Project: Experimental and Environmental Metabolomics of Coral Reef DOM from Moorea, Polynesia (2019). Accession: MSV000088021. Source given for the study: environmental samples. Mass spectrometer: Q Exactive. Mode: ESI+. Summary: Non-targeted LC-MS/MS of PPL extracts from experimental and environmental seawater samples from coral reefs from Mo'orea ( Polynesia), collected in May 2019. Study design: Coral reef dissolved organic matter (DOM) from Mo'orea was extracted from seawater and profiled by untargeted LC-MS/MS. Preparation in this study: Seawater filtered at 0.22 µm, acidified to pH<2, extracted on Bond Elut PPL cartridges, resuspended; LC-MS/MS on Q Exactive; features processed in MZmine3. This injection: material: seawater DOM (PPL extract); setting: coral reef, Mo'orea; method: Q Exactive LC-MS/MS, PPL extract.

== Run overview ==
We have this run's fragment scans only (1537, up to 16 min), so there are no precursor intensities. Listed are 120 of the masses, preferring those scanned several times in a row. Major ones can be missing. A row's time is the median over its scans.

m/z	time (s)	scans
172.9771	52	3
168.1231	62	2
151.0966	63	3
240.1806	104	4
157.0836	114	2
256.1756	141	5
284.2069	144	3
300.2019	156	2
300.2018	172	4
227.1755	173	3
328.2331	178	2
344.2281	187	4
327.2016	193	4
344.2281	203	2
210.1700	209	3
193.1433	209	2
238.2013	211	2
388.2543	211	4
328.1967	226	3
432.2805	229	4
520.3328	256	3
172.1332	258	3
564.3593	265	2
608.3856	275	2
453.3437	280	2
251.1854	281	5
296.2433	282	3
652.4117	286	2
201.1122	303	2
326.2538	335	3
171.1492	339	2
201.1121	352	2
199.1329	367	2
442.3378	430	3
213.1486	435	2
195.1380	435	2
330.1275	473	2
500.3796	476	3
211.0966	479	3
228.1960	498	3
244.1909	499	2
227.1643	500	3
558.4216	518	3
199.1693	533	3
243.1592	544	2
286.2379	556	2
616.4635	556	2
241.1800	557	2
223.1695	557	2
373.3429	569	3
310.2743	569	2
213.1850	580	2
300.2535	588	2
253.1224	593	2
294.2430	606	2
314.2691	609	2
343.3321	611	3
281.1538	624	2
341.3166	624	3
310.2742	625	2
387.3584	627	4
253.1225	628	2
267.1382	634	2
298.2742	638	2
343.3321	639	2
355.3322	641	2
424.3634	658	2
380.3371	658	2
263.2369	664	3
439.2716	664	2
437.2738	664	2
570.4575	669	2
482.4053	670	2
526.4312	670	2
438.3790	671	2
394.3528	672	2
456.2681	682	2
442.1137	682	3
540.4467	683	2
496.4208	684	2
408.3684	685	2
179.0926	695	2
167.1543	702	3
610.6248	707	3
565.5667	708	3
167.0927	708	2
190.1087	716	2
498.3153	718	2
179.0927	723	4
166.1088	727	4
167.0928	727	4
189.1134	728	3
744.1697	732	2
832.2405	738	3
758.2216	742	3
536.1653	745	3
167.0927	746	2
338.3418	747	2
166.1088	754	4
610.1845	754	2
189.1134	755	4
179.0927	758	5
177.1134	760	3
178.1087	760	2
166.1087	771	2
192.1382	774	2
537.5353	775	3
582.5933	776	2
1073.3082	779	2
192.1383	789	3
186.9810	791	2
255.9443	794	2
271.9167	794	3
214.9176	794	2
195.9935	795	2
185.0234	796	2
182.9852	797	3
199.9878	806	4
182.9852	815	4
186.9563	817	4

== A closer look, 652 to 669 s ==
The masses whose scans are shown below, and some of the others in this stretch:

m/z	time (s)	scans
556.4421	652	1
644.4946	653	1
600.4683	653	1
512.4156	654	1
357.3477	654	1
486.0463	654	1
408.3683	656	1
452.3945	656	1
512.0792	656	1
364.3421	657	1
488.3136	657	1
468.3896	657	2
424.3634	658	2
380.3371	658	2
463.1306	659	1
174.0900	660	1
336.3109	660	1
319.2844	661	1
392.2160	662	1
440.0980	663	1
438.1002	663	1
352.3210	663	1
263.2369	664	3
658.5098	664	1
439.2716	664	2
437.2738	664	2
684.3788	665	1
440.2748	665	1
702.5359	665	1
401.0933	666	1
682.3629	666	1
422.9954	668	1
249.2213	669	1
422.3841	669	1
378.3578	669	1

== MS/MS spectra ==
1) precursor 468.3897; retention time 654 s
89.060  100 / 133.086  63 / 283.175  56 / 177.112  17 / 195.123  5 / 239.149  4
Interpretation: Likely formula C24H50O7 ([M+NH4]+, ion C24H54NO7+). Estimated probability 0.84. Likely class: Organooxygen compounds.
Annotated peaks: 195.123 C8H19O5+; 283.175 C12H27O7+ (loss of C12H27N)
Possible structures for C24H50O7 [M+NH4]+ (probability): Hexaethylene glycol monododecyl ether, CCCCCCCCCCCCOCCOCCOCCOCCOCCOCCO (38%); CCCCCCCCCCC(C)OCCOCCOCCOCCOCCOCCO (in silico) (5%); something else (57%)

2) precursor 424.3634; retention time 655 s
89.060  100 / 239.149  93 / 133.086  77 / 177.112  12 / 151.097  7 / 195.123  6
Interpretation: [M+NH4]+ of C22H46O6; probably Laureth-5, CCCCCCCCCCCCOCCOCCOCCOCCOCCO or a near isomer. Estimated probability 0.78. Likely class: Organooxygen compounds.
Annotated peaks: 151.097 C6H15O4+; 195.123 C8H19O5+; 239.149 C10H23O6+ (loss of C12H27N)
Possible structures for C22H46O6 [M+NH4]+ (probability): Laureth-5, CCCCCCCCCCCCOCCOCCOCCOCCOCCO (49%); CCCCCCCCCCC(C)OCCOCCOCCOCCOCCO (17%); CCCCCCCCCC(CC)OCCOCCOCCOCCOCCO (9%); CCCCCCCC(CCCC)OCCOCCOCCOCCOCCO (4%); something else (21%)

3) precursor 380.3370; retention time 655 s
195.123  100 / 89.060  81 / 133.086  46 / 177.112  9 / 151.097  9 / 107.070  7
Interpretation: [M+NH4]+ of C20H42O5; a weak lead is 3,6,9,12-Tetraoxatetracosan-1-ol, CCCCCCCCCCCCOCCOCCOCCOCCO or something close to it. Estimated probability 0.69. Likely class: Organooxygen compounds.
Annotated peaks: 107.070 C4H11O3+; 151.097 C6H15O4+; 195.123 C8H19O5+ (loss of C12H27N)

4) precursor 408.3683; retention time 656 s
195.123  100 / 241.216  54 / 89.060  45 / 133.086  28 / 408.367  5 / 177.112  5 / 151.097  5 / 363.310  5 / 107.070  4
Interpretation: Likely formula C22H46O5 ([M+NH4]+, ion C22H50NO5+). Estimated probability 0.82. Likely class: Organooxygen compounds.
Annotated peaks: 107.070 C4H11O3+; 151.097 C6H15O4+; 195.123 C8H19O5+; 363.310 C20H43O5+ (loss of C2H7N); 408.367 C22H50NO5+ (precursor)
Possible structures for C22H46O5 [M+NH4]+ (probability): 2-[2-[2-(2-tetradecoxyethoxy)ethoxy]ethoxy]ethanol, CCCCCCCCCCCCCCOCCOCCOCCOCCO (30%); CCCCCCCCCCCCC(C)OCCOCCOCCOCCO (in silico) (3%); something else (67%)

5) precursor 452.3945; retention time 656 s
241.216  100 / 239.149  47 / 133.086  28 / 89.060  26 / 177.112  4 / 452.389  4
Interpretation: Best ion formula, uncertain: C24H54NO6+. Estimated probability 0.65.
Annotated peaks: 239.149 C10H23O6+; 241.216 C15H29O2+
Possible structures for C24H50O6 [M+NH4]+ (probability): CCCCCCCCCCCCCCOCCOCCOCCOCCOCCO (35%); something else (65%)

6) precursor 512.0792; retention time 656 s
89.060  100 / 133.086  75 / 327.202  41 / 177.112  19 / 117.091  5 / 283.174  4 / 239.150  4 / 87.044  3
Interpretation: Low-mass fragments fit 133.086 C6H13O3+, 117.091 C6H13O2+, 89.060 C4H9O2+. No formula scored well. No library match.

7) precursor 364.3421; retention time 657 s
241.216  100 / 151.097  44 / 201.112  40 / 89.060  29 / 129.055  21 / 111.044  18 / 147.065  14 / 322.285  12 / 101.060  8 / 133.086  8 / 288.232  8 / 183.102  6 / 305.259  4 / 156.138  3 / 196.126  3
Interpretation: Best ion formula, uncertain: C20H46NO4+. This scan alone may not settle the call. Some main peaks are unassigned, so the spectrum may be mixed.

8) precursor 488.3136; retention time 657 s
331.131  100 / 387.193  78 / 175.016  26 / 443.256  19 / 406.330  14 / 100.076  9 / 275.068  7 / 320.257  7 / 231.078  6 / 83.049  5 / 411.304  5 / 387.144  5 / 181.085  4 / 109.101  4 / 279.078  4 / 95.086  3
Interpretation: Losses from the precursor: C2H7N to 443.256. Ranked ion formulas (unconfirmed): C25H47NO6P+ 0.34. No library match.

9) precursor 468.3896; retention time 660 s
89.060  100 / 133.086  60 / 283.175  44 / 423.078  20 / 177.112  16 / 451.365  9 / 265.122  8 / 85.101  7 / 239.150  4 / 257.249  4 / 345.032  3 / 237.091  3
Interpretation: Likely formula C24H50O7 ([M+NH4]+, ion C24H54NO7+). Estimated probability 0.83. Likely class: Organooxygen compounds.
Annotated peaks: 85.101 C6H13+; 283.175 C12H27O7+ (loss of C12H27N); 451.365 C24H51O7+ (loss of NH3)
Possible structures for C24H50O7 [M+NH4]+ (probability): Hexaethylene glycol monododecyl ether, CCCCCCCCCCCCOCCOCCOCCOCCOCCOCCO (38%); CCCCCCCCCCC(C)OCCOCCOCCOCCOCCOCCO (in silico) (5%); something else (57%)

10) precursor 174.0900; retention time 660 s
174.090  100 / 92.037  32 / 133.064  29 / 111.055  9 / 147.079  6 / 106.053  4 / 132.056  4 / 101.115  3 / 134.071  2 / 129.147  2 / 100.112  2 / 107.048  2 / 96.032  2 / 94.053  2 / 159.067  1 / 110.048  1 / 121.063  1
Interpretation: Losses from the precursor: HCN to 147.079. Low-mass fragments fit 134.071 C7H8N3+, 132.056 C7H6N3+, 100.112 C6H14N+. No formula scored well. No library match.

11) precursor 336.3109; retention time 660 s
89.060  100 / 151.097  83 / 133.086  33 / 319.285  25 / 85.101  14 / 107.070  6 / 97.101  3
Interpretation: [M+NH4]+ of C18H38O4; probably Triethylene Glycol Monododecyl Ether, CCCCCCCCCCCCOCCOCCOCCO or a near isomer. Estimated probability 0.72. Likely class: Organooxygen compounds.
Annotated peaks: 85.101 C6H13+; 107.070 C4H11O3+; 151.097 C6H15O4+ (loss of C12H27N); 319.285 C18H39O4+ (loss of NH3)

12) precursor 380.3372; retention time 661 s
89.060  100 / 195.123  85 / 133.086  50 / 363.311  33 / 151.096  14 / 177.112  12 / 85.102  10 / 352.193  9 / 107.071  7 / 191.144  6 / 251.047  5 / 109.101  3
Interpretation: [M+NH4]+ of C20H42O5; probably 3,6,9,12-Tetraoxatetracosan-1-ol, CCCCCCCCCCCCOCCOCCOCCOCCO or a near isomer. Estimated probability 0.82. Likely class: Organooxygen compounds.
Annotated peaks: 85.102 C6H13+; 107.071 C4H11O3+; 151.096 C6H15O4+; 191.144 C13H19O+; 195.123 C8H19O5+ (loss of C12H27N); 363.311 C20H43O5+ (loss of NH3)

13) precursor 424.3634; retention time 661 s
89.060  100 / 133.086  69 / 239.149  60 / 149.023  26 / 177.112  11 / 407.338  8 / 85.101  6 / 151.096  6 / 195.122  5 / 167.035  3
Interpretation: [M+NH4]+ of C22H46O6; probably Laureth-5, CCCCCCCCCCCCOCCOCCOCCOCCOCCO or a near isomer. Estimated probability 0.79. Likely class: Organooxygen compounds.
Annotated peaks: 85.101 C6H13+; 151.096 C6H15O4+; 239.149 C10H23O6+ (loss of C12H27N); 407.338 C22H47O6+ (loss of NH3)

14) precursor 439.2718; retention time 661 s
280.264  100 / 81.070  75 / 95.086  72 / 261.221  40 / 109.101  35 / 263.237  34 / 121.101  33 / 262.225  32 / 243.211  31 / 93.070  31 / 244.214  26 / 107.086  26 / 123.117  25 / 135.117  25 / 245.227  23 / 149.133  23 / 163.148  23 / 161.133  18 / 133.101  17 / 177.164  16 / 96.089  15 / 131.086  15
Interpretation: Low-mass fragments fit 163.148 C12H19+, 161.133 C12H17+, 149.133 C11H17+, 135.117 C10H15+, 133.101 C10H13+, 131.086 C10H11+, 123.117 C9H15+, 121.101 C9H13+, 109.101 C8H13+, 107.086 C8H11+, 95.086 C7H11+, 93.070 C7H9+, 81.070 C6H9+. Ranked ion formulas (unconfirmed): C25H35N4O3+ 0.09. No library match.

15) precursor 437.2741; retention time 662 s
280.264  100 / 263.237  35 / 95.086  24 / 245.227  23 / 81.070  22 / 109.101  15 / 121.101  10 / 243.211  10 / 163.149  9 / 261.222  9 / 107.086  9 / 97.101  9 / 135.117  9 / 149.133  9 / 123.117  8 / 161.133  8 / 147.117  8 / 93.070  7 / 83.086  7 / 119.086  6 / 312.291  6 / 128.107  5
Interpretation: Low-mass fragments fit 163.149 C12H19+, 161.133 C12H17+, 149.133 C11H17+, 147.117 C11H15+, 135.117 C10H15+, 123.117 C9H15+, 121.101 C9H13+, 119.086 C9H11+, 109.101 C8H13+, 107.086 C8H11+, 97.101 C7H13+, 95.086 C7H11+, 93.070 C7H9+, 83.086 C6H11+, 81.070 C6H9+. No formula scored well. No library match.

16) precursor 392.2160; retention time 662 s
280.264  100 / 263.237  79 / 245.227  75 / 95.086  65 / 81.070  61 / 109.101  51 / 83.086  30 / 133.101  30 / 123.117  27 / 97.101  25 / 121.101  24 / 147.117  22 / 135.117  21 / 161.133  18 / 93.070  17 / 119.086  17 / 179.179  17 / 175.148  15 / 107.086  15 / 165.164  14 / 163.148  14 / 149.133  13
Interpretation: Low-mass fragments fit 165.164 C12H21+, 163.148 C12H19+, 161.133 C12H17+, 149.133 C11H17+, 147.117 C11H15+, 135.117 C10H15+, 133.101 C10H13+, 123.117 C9H15+, 121.101 C9H13+, 119.086 C9H11+, 109.101 C8H13+, 107.086 C8H11+, 97.101 C7H13+, 95.086 C7H11+, 93.070 C7H9+, 83.086 C6H11+, 81.070 C6H9+. No formula scored well. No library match.

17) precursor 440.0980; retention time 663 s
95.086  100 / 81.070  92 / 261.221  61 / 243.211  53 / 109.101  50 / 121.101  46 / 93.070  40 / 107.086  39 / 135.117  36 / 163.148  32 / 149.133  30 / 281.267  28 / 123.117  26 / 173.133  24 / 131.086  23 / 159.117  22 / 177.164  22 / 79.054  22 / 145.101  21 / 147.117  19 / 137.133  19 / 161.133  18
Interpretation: Low-mass fragments fit 173.133 C13H17+, 163.148 C12H19+, 161.133 C12H17+, 159.117 C12H15+, 149.133 C11H17+, 147.117 C11H15+, 145.101 C11H13+, 137.133 C10H17+, 135.117 C10H15+, 131.086 C10H11+, 123.117 C9H15+, 121.101 C9H13+, 109.101 C8H13+, 107.086 C8H11+, 95.086 C7H11+, 93.070 C7H9+, 81.070 C6H9+, 79.054 C6H7+. No formula scored well. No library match.

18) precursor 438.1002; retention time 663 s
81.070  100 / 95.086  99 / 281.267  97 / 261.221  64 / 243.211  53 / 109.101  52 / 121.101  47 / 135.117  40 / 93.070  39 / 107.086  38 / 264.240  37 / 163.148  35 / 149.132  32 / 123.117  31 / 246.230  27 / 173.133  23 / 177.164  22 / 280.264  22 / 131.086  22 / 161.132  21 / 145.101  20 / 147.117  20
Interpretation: Low-mass fragments fit 173.133 C13H17+, 163.148 C12H19+, 161.132 C12H17+, 149.132 C11H17+, 147.117 C11H15+, 145.101 C11H13+, 135.117 C10H15+, 131.086 C10H11+, 123.117 C9H15+, 121.101 C9H13+, 109.101 C8H13+, 107.086 C8H11+, 95.086 C7H11+, 93.070 C7H9+, 81.070 C6H9+. No formula scored well. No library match.

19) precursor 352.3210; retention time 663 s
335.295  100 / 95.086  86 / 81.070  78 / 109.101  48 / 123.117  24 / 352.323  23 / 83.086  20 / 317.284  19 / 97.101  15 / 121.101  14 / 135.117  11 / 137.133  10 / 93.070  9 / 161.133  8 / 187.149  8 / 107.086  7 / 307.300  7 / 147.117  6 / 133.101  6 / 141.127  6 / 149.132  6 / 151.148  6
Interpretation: Tentatively the lipid FA 22:3 (C22H38O2, [M+NH4]+). Estimated probability 0.55.
Annotated peaks: 81.070 C6H9+; 83.086 C6H11+; 93.070 C7H9+; 95.086 C7H11+; 97.101 C7H13+; 107.086 C8H11+; 109.101 C8H13+; 121.101 C9H13+; 123.117 C9H15+; 133.101 C10H13+; 135.117 C10H15+; 137.133 C10H17+; 141.127 C9H17O+; 147.117 C11H15+; 149.132 C11H17+; 151.148 C11H19+; 161.133 C12H17+; 187.149 C14H19+; 307.300 C21H39O+ (loss of CH3NO); 317.284 C22H37O+ (loss of H2O + NH3); 335.295 C22H39O2+ (loss of NH3); 352.323 C22H42NO2+ (precursor)

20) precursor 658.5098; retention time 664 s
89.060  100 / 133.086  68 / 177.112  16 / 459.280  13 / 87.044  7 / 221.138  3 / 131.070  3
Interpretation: Likely formula C33H68O11 ([M+NH4]+, ion C33H72NO11+). Estimated probability 0.78. Likely class: Organooxygen compounds.
Annotated peaks: 87.044 C4H7O2+; 89.060 C4H9O2+; 133.086 C6H13O3+; 177.112 C8H17O4+; 459.280 C20H43O11+ (loss of C13H29N)
Possible structures for C33H68O11 [M+NH4]+ (probability): C13-Alcohol-10-ethoxylate, CCCCCCCCCCCCCOCCOCCOCCOCCOCCOCCOCCOCCOCCOCCO (23%); CCCCCCCCCCCC(C)OCCOCCOCCOCCOCCOCCOCCOCCOCCOCCO (20%); CC(C)CCCCCCCCCCOCCOCCOCCOCCOCCOCCOCCOCCOCCOCCO (5%); something else (52%)

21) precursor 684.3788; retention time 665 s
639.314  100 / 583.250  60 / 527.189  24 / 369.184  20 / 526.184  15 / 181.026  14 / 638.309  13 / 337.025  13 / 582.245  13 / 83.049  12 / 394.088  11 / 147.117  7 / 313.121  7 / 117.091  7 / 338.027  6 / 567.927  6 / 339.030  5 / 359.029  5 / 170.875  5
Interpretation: Low-mass fragments fit 147.117 C11H15+, 83.049 C5H7O+. No formula scored well. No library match.

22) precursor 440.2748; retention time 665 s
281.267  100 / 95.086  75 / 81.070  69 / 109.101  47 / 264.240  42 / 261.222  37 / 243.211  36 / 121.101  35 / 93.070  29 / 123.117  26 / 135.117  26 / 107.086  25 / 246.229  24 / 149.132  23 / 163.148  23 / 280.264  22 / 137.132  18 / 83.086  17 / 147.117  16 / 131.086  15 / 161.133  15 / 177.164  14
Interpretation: Low-mass fragments fit 163.148 C12H19+, 161.133 C12H17+, 149.132 C11H17+, 147.117 C11H15+, 137.132 C10H17+, 135.117 C10H15+, 131.086 C10H11+, 123.117 C9H15+, 121.101 C9H13+, 109.101 C8H13+, 107.086 C8H11+, 95.086 C7H11+, 93.070 C7H9+, 83.086 C6H11+, 81.070 C6H9+. No formula scored well. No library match.

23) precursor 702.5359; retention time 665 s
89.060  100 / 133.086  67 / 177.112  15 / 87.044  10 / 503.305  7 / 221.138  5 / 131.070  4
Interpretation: Best ion formula, uncertain: C35H76NO12+. Estimated probability 0.58.
Annotated peaks: 87.044 C4H7O2+; 89.060 C4H9O2+; 133.086 C6H13O3+; 177.112 C8H17O4+; 221.138 C10H21O5+; 503.305 C22H47O12+ (loss of C13H29N)
Possible structures for C35H72O12 [M+NH4]+ (probability): CCCCCCCCCCCCCOCCOCCOCCOCCOCCOCCOCCOCCOCCOCCOCCO (41%); something else (59%)

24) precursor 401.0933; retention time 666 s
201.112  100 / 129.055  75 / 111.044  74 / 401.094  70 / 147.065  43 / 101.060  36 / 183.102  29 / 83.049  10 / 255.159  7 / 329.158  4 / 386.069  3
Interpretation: Level 4: C13H21O14+.
Annotated peaks: 83.049 C5H7O+; 101.060 C5H9O2+; 111.044 C6H7O2+; 129.055 C6H9O3+; 147.065 C6H11O4+; 183.102 C10H15O3+; 201.112 C10H17O4+ (loss of C3H4O10); 401.094 C13H21O14+ (precursor)

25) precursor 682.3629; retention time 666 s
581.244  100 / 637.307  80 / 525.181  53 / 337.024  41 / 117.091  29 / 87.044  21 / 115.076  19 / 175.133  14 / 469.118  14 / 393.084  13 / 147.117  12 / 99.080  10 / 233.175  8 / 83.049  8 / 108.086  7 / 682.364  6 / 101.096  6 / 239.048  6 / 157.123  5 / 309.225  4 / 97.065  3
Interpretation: Losses from the precursor: C2H7N to 637.307. Ranked ion formulas (unconfirmed): C35H56NO10S+ 0.53. Under C35H56NO10S+: peaks explained: 637.307 C33H49O10S+, 581.244 C29H41O10S+, 525.181 C25H33O10S+, 469.118 C21H25O10S+, 393.084 C15H21O10S+, 337.024 C11H13O10S+, 233.175 C12H25O4+, 175.133 C9H19O3+, 157.123 C9H17O2+, 147.117 C11H15+, 117.091 C6H13O2+, 115.076 C6H11O2+, 101.096 C6H13O+, 99.080 C6H11O+, 87.044 C4H7O2+, 83.049 C5H7O+. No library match.

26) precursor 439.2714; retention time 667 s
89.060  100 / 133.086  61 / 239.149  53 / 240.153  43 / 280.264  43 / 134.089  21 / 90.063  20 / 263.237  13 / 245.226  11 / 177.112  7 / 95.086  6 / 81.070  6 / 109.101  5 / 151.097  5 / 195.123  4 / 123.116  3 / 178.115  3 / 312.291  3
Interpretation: Low-mass fragments fit 109.101 C8H13+, 95.086 C7H11+, 89.060 C4H9O2+, 81.070 C6H9+. No formula scored well. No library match.

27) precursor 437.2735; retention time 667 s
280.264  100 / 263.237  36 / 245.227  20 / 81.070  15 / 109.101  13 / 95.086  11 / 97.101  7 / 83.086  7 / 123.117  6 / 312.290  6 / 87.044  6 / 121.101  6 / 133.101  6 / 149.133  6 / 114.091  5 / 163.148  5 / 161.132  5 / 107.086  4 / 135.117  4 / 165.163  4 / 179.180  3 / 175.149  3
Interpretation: Low-mass fragments fit 149.133 C11H17+, 133.101 C10H13+, 123.117 C9H15+, 121.101 C9H13+, 114.091 C6H12NO+, 109.101 C8H13+, 97.101 C7H13+, 95.086 C7H11+, 87.044 C4H7O2+, 83.086 C6H11+, 81.070 C6H9+. No formula scored well. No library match.

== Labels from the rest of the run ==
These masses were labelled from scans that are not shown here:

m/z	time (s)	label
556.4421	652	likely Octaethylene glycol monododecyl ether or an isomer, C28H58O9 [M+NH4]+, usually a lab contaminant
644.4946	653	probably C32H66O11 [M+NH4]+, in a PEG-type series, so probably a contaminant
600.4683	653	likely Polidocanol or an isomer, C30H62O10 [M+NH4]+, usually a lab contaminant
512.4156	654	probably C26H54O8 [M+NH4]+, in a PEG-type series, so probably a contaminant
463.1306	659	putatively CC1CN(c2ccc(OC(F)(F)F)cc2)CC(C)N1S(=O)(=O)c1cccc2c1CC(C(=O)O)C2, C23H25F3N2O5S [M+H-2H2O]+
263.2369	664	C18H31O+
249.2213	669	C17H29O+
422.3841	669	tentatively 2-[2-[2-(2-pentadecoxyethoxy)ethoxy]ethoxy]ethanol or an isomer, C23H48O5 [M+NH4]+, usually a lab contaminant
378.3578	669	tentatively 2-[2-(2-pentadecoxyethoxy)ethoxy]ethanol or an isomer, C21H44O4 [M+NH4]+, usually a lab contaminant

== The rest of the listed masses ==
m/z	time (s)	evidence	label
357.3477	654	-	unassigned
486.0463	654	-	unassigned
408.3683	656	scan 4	probably C22H46O5 [M+NH4]+, in a PEG-type series, so probably a contaminant
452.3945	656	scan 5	tentatively C24H54NO6+, in a PEG-type series, so probably a contaminant
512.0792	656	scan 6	unassigned
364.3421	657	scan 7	tentatively C20H46NO4+ (the spectrum may be mixed), in a PEG-type series, so probably a contaminant
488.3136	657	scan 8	unassigned
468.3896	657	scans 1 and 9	probably C24H50O7 [M+NH4]+, in a PEG-type series, so probably a contaminant
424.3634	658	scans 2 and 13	likely Laureth-5 or an isomer, C22H46O6 [M+NH4]+, usually a lab contaminant
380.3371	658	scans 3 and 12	likely 3,6,9,12-Tetraoxatetracosan-1-ol or an isomer, C20H42O5 [M+NH4]+, usually a lab contaminant
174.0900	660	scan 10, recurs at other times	unassigned (perhaps background, or a peak's tail)
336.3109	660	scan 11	likely Triethylene Glycol Monododecyl Ether or an isomer, C18H38O4 [M+NH4]+, usually a lab contaminant
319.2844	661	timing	probably [M+H]+ of the molecule that gives 336.3109 (likely Triethylene Glycol Monododecyl Ether or an isomer), usually a lab contaminant
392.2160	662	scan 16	unassigned
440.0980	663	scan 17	unassigned
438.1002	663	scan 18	unassigned
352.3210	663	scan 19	tentatively FA 22:3, C22H38O2 [M+NH4]+
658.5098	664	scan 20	probably C33H68O11 [M+NH4]+
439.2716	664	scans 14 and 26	unassigned
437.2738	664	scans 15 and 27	unassigned
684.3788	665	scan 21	unassigned
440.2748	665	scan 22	unassigned
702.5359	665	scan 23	tentatively C35H76NO12+
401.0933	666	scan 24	C13H21O14+
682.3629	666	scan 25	unassigned
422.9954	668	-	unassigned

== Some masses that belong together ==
- At 660 s, 2 masses probably come from one molecule, likely Triethylene Glycol Monododecyl Ether or an isomer (C18H38O4), usually a lab contaminant: 336.3109 [M+NH4]+ and 319.2844 [M+H]+.